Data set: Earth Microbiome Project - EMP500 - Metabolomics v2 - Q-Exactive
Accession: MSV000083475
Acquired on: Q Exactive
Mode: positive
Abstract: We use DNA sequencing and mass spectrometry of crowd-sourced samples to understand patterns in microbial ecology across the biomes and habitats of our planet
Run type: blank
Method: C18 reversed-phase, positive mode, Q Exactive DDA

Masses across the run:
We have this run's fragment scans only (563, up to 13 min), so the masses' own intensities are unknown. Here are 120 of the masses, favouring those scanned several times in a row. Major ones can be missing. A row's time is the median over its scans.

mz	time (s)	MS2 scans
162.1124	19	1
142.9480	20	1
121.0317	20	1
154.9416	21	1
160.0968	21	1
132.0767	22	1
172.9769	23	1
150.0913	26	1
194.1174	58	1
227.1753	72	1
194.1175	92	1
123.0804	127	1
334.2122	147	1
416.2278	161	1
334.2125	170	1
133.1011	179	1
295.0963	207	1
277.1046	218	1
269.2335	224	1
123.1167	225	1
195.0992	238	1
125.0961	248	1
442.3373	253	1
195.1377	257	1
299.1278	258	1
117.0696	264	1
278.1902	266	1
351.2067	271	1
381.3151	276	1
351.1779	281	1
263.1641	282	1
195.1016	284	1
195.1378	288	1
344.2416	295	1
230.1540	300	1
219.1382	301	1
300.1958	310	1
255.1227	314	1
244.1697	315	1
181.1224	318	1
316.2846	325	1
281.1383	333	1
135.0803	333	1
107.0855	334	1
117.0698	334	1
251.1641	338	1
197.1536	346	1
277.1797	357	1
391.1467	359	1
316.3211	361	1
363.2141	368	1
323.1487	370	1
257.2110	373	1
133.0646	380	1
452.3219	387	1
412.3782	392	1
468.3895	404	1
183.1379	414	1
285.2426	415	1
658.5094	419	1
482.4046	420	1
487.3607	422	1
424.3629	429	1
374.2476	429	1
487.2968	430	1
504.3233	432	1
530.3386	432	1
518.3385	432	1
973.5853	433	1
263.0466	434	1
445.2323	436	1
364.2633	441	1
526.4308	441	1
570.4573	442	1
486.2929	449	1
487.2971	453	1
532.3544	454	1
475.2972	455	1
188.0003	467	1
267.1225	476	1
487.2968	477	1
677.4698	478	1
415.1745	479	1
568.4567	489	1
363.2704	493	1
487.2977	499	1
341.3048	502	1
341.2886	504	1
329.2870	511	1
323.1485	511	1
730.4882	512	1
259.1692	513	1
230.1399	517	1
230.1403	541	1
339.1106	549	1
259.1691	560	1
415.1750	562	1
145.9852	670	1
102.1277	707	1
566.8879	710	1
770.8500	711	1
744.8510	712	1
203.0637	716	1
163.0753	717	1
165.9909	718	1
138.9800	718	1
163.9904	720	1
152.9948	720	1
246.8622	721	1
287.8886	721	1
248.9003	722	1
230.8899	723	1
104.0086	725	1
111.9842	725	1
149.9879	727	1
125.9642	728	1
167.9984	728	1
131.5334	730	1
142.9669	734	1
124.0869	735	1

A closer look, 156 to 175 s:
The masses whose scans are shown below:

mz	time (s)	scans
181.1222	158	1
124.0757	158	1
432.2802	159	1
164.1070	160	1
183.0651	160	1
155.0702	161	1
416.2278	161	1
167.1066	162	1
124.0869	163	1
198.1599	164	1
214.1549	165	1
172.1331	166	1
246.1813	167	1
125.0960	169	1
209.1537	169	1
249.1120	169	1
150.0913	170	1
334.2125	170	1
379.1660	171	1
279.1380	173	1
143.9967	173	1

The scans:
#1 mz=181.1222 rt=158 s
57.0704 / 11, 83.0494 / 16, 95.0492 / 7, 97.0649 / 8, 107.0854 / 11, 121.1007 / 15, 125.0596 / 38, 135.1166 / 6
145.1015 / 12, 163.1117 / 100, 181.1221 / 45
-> Likely formula C11H16O2 ([M+H]+, ion C11H17O2+). (p = 0.94).
Assigned peaks:
  181.1221 = C11H17O2+ (precursor)
  163.1117 = C11H15O+
  145.1015 = C11H13+
  135.1166 = C10H15+
  125.0596 = C7H9O2+
  121.1007 = C9H13+
  107.0854 = C8H11+
  97.0649 = C6H9O+
  95.0492 = C6H7O+
  83.0494 = C5H7O+
  57.0704 = C4H9+
Chance of each structure for C11H16O2 [M+H]+:
  3-methyl-1-(7-oxabicyclo[2.2.1]heptan-2-yl)but-2-en-1-one, CC(C)=CC(=O)C1CC2CCC1O2 0.09
  2,2-dimethyl-5,6,7,8-tetrahydro-3H-chromen-4-one, CC1(C)CC(=O)C2=C(CCCC2)O1 0.06
  CC(C)=CC(=O)CC1CCCC1=O (in silico) 0.03
  something else 0.82

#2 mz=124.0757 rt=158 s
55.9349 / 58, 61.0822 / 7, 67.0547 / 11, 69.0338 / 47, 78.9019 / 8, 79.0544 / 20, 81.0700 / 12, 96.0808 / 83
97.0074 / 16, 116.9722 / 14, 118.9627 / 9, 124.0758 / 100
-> Composition C7H10NO+; not identified further. (p = 1.00).
Assigned peaks:
  124.0758 = C7H10NO+ (precursor)
  96.0808 = C6H10N+
  81.0700 = C6H9+
  79.0544 = C6H7+
  69.0338 = C4H5O+
  67.0547 = C5H7+

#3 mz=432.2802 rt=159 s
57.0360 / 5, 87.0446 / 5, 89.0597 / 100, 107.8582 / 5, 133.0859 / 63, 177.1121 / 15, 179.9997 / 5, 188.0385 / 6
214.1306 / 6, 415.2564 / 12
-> [M+NH4]+ of C18H38O10, probably Nonaethylene glycol, OCCOCCOCCOCCOCCOCCOCCOCCOCCO. (p = 0.87).
Assigned peaks:
  177.1121 = C8H17O4+ (*CCOCCOCCOCCO)
  133.0859 = C6H13O3+ (*CCOCCOCCO)
  89.0597 = C4H9O2+ (*CCOCCO)
  87.0446 = C4H7O2+
Chance of each structure for C18H38O10 [M+NH4]+:
  Nonaethylene glycol, OCCOCCOCCOCCOCCOCCOCCOCCOCCO 0.87
  something else 0.13

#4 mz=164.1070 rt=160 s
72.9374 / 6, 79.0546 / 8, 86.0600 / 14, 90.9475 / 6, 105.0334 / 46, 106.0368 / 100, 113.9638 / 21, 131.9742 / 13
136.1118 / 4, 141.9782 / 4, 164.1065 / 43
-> Likely formula C10H13NO ([M+H]+, ion C10H14NO+).

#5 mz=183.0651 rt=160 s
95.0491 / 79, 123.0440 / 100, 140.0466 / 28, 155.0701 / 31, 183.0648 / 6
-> C9H10O4, seen as [M+H]+. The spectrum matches Syringaldehyde, COc1cc(C=O)cc(OC)c1O (MSI level 2).
Assigned peaks:
  183.0648 = C9H11O4+ (precursor)
  155.0701 = C8H11O3+
  140.0466 = C7H8O3+•
  123.0440 = C7H7O2+
  95.0491 = C6H7O+

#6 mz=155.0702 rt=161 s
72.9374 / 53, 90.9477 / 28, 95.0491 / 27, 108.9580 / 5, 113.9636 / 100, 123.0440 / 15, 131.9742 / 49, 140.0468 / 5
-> Composition C8H11O3+; not identified further. Possibly formed in the source. Much of the strong signal is not assigned to this ion.

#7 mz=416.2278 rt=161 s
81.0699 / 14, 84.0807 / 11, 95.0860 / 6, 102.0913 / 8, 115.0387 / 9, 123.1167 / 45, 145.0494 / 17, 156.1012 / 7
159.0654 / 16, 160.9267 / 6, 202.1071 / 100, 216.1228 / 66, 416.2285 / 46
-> Composition C20H34NO8+; not identified further. (p = 0.96).
Assigned peaks:
  416.2285 = C20H34NO8+ (precursor)
  216.1228 = C10H18NO4+
  202.1071 = C9H16NO4+
  159.0654 = C7H11O4+
  156.1012 = C8H14NO2+
  145.0494 = C6H9O4+
  123.1167 = C9H15+
  115.0387 = C5H7O3+
  102.0913 = C5H12NO+
  95.0860 = C7H11+
  84.0807 = C5H10N+
  81.0699 = C6H9+

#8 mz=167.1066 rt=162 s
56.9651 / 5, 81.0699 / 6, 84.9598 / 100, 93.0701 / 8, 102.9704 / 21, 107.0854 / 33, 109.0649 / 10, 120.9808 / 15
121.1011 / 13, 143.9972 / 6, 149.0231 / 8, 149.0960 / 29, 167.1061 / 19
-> Composition C10H15O2+; not identified further. Much of the strong signal is not assigned to this ion.

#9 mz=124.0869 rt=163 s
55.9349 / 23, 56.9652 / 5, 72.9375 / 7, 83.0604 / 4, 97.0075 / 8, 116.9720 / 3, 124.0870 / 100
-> Best ion formula, uncertain: C6H10N3+. A better scan would help confirm this.

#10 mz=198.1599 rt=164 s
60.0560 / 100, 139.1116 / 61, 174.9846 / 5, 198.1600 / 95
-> Likely formula C10H19N3O ([M+H]+, ion C10H20N3O+). (p = 0.75).
Assigned peaks:
  198.1600 = C10H20N3O+ (precursor)
  139.1116 = C9H15O+

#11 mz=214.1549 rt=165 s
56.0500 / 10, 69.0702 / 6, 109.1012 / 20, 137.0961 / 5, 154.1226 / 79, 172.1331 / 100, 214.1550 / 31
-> Composition C10H20N3O2+; not identified further. (p = 0.99).
Assigned peaks:
  214.1550 = C10H20N3O2+ (precursor)
  172.1331 = C9H18NO2+
  154.1226 = C9H16NO+
  137.0961 = C9H13O+
  109.1012 = C8H13+
  69.0702 = C5H9+
  56.0500 = C3H6N+

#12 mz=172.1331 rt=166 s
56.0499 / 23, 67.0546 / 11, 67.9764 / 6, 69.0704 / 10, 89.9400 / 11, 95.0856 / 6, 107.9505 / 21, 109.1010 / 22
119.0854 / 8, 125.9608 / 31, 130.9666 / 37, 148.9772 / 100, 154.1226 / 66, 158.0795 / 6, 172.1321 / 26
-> Likely formula C9H17NO2 ([M+H]+, ion C9H18NO2+). Much of the strong signal is not assigned to this ion.

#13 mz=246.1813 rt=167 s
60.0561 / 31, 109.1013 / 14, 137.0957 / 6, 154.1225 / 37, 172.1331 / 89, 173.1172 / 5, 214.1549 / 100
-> Likely formula C11H23N3O3 ([M+H]+, ion C11H24N3O3+). (p = 0.86).
Assigned peaks:
  214.1549 = C10H20N3O2+
  173.1172 = C9H17O3+
  172.1331 = C9H18NO2+
  154.1225 = C9H16NO+
  137.0957 = C9H13O+
  109.1013 = C8H13+

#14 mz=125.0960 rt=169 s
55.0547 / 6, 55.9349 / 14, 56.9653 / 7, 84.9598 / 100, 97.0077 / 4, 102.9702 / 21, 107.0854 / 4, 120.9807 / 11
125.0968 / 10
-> Likely formula C8H12O ([M+H]+, ion C8H13O+). Much of the strong signal is not assigned to this ion.

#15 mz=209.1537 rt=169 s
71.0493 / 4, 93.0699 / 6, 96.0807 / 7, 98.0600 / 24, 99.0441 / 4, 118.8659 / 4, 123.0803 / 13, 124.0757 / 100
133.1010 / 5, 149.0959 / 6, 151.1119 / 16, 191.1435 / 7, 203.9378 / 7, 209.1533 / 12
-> Composition C13H21O2+; not identified further. Much of the strong signal is not assigned to this ion.

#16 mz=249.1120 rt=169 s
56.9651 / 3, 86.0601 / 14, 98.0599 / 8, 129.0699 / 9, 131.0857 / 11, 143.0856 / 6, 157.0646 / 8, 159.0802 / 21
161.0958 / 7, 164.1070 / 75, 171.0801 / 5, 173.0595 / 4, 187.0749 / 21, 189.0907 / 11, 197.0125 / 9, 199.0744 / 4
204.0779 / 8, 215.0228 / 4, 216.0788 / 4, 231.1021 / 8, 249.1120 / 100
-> Composition C14H17O4+; not identified further. A better scan would help confirm this.

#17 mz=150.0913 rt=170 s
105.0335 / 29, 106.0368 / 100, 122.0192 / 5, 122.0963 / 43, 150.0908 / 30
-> Composition C9H12NO+; not identified further.

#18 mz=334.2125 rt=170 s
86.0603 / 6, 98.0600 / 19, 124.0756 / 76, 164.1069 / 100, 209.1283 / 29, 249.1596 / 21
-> Likely formula C18H27N3O3 ([M+H]+, ion C18H28N3O3+). (p = 0.92).
Assigned peaks:
  249.1596 = C14H21N2O2+
  209.1283 = C11H17N2O2+
  164.1069 = C10H14NO+
  124.0756 = C7H10NO+
  98.0600 = C5H8NO+
  86.0603 = C4H8NO+
Chance of each structure for C18H27N3O3 [M+H]+:
  O=C1CCCN1C=CCC(CCN1CCCC1=O)N1CCCC1=O (in silico) 0.07
  O=C1CCCN1C1CC(N2CCCC2=O)CC(N2CCCC2=O)C1 (in silico) 0.03
  something else 0.90

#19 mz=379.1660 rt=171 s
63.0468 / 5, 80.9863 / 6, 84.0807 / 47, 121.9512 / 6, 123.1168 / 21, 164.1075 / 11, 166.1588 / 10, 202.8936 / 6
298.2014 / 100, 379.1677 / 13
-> Best ion formula, uncertain: C17H28N2NaO4S+. This ion alone may not settle the call. (p = 0.88).
Assigned peaks:
  379.1677 = C17H28N2NaO4S+ (precursor)
  298.2014 = C16H28NO4+
  166.1588 = C11H20N+
  164.1075 = C10H14NO+
  123.1168 = C9H15+
  84.0807 = C5H10N+

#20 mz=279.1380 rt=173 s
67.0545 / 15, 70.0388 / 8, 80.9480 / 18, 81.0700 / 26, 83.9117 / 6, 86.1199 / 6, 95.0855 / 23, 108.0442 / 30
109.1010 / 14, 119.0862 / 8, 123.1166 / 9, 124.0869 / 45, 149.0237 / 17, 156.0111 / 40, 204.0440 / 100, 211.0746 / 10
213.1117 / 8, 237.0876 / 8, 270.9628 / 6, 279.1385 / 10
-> Composition C19H19O2+; not identified further. A better scan would help confirm this.

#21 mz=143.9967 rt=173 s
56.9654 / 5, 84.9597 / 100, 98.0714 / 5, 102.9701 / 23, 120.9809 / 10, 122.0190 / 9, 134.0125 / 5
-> Reads as inorganic or metal-containing ion. (p = 0.80)

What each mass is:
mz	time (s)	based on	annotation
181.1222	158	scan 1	probably C11H16O2 [M+H]+
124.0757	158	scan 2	C7H10NO+
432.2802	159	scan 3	likely Nonaethylene glycol, C18H38O10 [M+NH4]+, usually a lab contaminant
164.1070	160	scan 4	probably C10H13NO [M+H]+
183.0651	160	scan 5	putatively Syringaldehyde, C9H10O4 [M+H]+
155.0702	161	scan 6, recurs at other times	probably C8H11O3+ (the spectrum may be mixed) (perhaps background, or a peak's tail)
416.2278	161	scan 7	C20H34NO8+
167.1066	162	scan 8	probably C10H15O2+ (the spectrum may be mixed)
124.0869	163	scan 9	tentatively C6H10N3+
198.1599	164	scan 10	probably C10H19N3O [M+H]+
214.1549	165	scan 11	C10H20N3O2+
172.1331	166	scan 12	probably C9H17NO2 [M+H]+ (the spectrum may be mixed)
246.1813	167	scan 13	probably C11H23N3O3 [M+H]+
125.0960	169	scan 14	probably C8H12O [M+H]+ (the spectrum may be mixed)
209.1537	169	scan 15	probably C13H21O2+ (the spectrum may be mixed)
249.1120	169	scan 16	probably C14H17O4+
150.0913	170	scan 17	probably C9H12NO+
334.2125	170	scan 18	probably C18H27N3O3 [M+H]+
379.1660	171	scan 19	tentatively C17H28N2NaO4S+
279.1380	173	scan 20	probably C19H19O2+
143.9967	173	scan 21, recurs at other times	probably an inorganic or metal-containing ion (perhaps background, or a peak's tail)